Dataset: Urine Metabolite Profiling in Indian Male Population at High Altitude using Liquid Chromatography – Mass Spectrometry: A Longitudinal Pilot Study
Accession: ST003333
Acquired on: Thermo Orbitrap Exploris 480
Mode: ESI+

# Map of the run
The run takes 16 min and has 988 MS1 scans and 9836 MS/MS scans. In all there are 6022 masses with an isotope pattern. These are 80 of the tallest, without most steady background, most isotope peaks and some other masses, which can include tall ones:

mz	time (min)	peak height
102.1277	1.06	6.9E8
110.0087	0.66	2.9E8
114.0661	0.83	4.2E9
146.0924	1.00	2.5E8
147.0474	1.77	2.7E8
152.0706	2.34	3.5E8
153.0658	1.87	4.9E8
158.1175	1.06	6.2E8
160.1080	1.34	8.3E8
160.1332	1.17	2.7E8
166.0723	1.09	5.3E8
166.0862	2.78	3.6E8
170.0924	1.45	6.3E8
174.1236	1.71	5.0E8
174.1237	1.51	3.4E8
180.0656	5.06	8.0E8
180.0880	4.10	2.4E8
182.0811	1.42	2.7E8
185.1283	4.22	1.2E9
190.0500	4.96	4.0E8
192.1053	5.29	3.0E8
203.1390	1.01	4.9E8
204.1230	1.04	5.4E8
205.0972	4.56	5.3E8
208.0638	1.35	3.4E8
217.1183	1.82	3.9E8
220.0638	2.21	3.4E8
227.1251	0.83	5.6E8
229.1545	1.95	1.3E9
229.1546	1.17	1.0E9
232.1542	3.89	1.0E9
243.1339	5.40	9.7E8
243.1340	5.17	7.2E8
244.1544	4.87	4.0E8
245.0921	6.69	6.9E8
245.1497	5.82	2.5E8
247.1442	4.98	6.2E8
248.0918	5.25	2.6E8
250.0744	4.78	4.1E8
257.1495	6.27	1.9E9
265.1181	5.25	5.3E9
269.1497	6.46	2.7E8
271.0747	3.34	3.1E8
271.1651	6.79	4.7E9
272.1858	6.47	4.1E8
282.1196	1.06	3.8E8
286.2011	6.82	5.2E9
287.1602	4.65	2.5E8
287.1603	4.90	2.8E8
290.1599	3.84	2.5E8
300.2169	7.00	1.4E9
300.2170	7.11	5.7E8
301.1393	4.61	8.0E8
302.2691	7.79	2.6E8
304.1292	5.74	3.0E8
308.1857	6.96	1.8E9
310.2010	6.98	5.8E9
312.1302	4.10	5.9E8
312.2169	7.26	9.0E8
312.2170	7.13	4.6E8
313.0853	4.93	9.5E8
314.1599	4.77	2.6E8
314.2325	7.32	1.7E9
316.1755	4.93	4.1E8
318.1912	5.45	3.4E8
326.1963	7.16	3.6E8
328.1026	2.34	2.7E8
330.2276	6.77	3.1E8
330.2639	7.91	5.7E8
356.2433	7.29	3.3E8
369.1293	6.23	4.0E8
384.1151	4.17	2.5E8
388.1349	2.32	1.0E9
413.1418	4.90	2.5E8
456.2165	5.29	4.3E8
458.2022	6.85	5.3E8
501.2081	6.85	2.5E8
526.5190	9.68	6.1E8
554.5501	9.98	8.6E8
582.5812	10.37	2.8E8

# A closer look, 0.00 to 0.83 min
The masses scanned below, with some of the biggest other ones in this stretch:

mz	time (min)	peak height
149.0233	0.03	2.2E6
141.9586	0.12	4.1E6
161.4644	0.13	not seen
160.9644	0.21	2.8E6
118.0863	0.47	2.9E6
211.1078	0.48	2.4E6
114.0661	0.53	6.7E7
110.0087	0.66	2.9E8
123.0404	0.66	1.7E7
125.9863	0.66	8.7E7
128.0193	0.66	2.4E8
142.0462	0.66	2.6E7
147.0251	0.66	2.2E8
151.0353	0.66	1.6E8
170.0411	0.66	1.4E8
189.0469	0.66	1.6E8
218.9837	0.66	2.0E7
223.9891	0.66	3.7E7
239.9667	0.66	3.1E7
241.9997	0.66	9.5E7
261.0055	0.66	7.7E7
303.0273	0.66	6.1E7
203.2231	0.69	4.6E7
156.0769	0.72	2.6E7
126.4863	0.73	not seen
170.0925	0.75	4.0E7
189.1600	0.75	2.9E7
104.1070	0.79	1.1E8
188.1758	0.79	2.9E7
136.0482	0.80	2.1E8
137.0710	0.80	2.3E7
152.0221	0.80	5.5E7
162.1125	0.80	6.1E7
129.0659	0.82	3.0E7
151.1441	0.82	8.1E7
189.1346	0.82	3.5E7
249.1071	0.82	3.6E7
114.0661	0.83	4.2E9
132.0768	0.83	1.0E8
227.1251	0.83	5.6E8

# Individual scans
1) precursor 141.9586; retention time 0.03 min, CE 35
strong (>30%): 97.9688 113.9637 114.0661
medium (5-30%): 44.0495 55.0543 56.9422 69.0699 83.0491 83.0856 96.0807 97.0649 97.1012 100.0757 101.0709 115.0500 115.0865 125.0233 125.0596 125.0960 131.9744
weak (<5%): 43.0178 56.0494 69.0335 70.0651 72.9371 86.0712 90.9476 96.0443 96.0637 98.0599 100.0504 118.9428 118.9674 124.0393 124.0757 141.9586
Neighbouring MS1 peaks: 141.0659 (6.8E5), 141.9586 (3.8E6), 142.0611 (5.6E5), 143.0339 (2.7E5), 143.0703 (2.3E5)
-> Reads as inorganic or metal-containing ion. A better scan would help confirm this. (p = 0.78)

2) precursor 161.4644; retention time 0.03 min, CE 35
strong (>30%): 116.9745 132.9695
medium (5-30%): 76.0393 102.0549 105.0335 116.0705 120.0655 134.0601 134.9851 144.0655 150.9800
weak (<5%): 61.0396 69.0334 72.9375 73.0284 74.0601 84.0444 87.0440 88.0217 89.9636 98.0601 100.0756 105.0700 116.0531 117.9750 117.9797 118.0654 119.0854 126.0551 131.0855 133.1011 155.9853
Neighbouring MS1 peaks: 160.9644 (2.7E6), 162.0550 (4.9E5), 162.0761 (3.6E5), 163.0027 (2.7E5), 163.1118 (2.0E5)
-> Formula: undetermined. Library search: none.

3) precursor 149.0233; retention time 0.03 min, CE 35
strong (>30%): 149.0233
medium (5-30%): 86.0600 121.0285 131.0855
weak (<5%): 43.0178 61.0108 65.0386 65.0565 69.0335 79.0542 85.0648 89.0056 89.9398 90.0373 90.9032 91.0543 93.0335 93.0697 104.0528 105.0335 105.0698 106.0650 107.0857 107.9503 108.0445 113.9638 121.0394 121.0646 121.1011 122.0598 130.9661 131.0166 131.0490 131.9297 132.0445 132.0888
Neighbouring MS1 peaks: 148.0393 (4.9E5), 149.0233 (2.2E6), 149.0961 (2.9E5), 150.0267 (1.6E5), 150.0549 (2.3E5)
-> Best ion formula, uncertain: C8H5O3+. The call may need more than this one scan.

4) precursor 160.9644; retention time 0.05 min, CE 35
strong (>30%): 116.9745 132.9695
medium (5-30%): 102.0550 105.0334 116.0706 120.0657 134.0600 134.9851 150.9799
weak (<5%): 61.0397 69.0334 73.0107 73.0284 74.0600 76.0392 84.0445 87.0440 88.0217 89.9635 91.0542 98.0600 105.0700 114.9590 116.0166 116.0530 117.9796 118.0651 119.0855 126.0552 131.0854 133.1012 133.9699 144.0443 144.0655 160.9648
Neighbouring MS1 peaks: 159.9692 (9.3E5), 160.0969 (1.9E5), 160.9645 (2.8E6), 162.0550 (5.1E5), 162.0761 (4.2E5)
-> Precursor loses CO to 132.9695, CO2 to 116.9745. Formula: undetermined. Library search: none.

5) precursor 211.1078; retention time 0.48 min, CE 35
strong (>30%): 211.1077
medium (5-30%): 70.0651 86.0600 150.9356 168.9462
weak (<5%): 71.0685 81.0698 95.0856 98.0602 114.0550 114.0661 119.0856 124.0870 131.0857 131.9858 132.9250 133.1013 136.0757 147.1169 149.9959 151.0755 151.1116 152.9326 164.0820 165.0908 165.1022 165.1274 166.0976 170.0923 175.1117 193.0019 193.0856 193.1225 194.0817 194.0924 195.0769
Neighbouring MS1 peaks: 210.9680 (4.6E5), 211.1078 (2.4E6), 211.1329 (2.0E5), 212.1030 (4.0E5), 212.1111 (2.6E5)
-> C10H15N2O3+; most likely C10H14N2O3 as [M+H]+. No structure assigned.

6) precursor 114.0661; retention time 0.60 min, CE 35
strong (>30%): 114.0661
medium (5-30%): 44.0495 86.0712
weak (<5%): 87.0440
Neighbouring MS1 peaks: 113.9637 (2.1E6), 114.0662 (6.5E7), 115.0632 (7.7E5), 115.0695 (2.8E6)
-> C4H8N3O+; most likely C4H7N3O as [M+H]+. No structure assigned. (p = 0.78).
Peak formulas, by exact mass: 114.0661 precursor | 86.0712 C3H8N3+ loss of CO | 44.0495 C2H6N+ loss of C2H2N2O
Structure candidates for C4H7N3O [M+H]+, most likely first: 0.31 Creatinine, CN1CC(=O)NC1=N | 0.69 not listed

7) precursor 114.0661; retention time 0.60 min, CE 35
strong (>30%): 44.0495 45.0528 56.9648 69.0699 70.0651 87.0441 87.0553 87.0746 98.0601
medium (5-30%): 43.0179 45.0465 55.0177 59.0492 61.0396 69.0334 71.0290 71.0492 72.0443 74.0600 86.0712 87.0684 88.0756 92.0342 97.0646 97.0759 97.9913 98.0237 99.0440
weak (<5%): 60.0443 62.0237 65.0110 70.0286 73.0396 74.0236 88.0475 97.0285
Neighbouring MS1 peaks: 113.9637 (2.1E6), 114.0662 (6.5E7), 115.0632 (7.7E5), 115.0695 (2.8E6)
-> C4H8N3O+; most likely C4H7N3O as [M+H]+. No structure assigned.

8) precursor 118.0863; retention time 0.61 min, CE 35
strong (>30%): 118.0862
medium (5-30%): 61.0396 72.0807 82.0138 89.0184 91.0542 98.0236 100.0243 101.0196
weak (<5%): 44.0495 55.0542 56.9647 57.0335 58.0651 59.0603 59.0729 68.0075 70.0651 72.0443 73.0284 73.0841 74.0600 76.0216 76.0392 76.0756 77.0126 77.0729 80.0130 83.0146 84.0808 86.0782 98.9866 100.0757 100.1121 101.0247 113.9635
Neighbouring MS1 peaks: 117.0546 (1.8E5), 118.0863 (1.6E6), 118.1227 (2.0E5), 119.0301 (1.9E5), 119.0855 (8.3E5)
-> The ion is C5H12NO2+.

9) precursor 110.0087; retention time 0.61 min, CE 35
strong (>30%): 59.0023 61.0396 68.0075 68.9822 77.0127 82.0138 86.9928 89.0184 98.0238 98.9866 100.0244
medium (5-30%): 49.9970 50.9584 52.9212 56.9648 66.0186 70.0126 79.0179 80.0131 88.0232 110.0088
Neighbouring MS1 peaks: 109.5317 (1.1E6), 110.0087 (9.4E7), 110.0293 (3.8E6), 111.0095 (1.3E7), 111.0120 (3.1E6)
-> Precursor loses CO to 82.0138. Formula: undetermined. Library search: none.

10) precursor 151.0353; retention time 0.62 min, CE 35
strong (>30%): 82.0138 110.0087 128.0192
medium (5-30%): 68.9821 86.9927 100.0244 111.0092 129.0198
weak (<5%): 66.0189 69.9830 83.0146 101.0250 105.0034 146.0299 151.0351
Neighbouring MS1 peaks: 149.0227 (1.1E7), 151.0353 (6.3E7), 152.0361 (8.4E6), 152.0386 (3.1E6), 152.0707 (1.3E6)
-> Probably not a sample metabolite as such: magnesium adduct ion, MgC5H7N2O2+. A better scan would help confirm this. (p = 0.77)

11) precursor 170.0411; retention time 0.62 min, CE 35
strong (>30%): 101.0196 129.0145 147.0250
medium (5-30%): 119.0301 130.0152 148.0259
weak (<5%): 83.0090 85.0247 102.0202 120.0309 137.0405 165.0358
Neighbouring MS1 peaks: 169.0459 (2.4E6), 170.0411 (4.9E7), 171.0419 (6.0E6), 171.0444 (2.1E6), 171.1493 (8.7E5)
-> Probably not a sample metabolite as such: magnesium adduct ion, MgC4H8N3O3+. (p = 0.78)

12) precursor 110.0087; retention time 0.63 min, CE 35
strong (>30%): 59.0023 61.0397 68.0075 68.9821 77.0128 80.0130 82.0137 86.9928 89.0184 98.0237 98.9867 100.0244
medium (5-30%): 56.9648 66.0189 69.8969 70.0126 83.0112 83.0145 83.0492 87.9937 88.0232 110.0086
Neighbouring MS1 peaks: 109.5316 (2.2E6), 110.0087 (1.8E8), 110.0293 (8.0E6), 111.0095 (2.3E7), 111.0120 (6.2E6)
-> Precursor loses CO to 82.0137. Formula: undetermined. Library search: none.

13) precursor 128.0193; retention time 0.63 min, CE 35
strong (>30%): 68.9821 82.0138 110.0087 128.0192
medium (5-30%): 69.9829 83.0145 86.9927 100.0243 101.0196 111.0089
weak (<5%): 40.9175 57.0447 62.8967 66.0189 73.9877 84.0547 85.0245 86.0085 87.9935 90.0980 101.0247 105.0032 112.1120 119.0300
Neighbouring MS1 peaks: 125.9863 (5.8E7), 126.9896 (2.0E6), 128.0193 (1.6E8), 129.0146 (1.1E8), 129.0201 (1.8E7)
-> Probably not a sample metabolite as such: magnesium adduct ion, MgC3H6NO3+. (p = 0.56)

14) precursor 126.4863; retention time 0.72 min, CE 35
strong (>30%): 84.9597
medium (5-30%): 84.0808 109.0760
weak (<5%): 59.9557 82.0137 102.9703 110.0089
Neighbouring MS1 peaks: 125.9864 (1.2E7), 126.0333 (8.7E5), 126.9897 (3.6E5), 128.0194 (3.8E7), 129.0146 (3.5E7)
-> Formula: undetermined. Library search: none.

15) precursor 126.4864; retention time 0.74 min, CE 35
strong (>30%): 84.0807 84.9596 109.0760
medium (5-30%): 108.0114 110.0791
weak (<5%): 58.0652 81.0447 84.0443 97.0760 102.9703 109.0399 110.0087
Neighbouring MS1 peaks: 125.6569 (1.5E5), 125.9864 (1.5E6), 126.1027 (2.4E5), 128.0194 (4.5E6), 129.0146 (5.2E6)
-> Formula: undetermined. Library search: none.

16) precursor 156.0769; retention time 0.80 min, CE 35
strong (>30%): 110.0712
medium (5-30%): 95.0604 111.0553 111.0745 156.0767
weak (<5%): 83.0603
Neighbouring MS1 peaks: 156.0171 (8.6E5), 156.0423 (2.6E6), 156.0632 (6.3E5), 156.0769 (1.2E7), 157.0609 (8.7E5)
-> Likely histidine, NC(Cc1c[nH]cn1)C(=O)O (C6H9N3O2, [M+H]+). (p = 0.89). Class: Carboxylic acids and derivatives.
Peak formulas, by exact mass: 156.0767 precursor | 111.0553 C5H7N2O+ loss of CH3NO | 110.0712 C5H8N3+ histidine immonium | 95.0604 C5H7N2+ loss of CH3NO2
Structure candidates for C6H9N3O2 [M+H]+, most likely first: 0.89 histidine, NC(Cc1c[nH]cn1)C(=O)O | 0.11 not listed

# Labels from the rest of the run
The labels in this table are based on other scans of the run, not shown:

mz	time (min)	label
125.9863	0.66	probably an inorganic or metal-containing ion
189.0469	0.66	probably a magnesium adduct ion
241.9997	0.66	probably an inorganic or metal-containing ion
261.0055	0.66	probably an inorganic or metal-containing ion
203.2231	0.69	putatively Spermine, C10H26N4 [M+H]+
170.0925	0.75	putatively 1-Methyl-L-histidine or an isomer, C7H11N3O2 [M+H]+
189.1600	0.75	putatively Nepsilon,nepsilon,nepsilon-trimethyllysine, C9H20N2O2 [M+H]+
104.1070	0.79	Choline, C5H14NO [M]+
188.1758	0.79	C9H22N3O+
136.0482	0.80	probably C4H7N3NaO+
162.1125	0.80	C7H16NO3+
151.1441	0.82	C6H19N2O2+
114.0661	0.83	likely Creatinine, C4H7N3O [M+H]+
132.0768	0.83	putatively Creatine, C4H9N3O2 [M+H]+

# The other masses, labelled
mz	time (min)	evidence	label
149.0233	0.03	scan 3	tentatively C8H5O3+
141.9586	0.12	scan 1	probably an inorganic or metal-containing ion
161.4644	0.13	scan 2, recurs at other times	unknown (perhaps background, or a peak's tail)
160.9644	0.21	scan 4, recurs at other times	unknown (perhaps background, or a peak's tail)
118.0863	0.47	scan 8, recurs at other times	probably C5H12NO2+ (perhaps background, or a peak's tail)
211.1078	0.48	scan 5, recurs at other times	probably C10H14N2O3 [M+H]+ (perhaps background, or a peak's tail)
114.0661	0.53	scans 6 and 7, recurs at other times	probably C4H7N3O [M+H]+ (perhaps background, or a peak's tail)
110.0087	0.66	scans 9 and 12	unknown
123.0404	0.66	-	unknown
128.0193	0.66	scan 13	probably a magnesium adduct ion
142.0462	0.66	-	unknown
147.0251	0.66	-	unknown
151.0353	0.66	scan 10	probably a magnesium adduct ion
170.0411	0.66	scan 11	probably a magnesium adduct ion
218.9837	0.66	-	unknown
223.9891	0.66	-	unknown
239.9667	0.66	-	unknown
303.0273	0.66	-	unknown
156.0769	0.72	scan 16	likely histidine, C6H9N3O2 [M+H]+
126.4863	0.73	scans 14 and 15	unknown
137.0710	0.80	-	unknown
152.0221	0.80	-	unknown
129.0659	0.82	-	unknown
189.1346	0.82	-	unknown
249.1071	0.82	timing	probably [2M+Na]+ of the molecule that gives 114.0661 (likely Creatinine)
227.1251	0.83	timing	probably [2M+H]+ of the molecule that gives 114.0661 (likely Creatinine)

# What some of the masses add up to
- At 0.83 min, 3 masses probably come from one molecule, likely Creatinine (C4H7N3O): 114.0661 [M+H]+, 227.1251 [2M+H]+ and 249.1071 [2M+Na]+.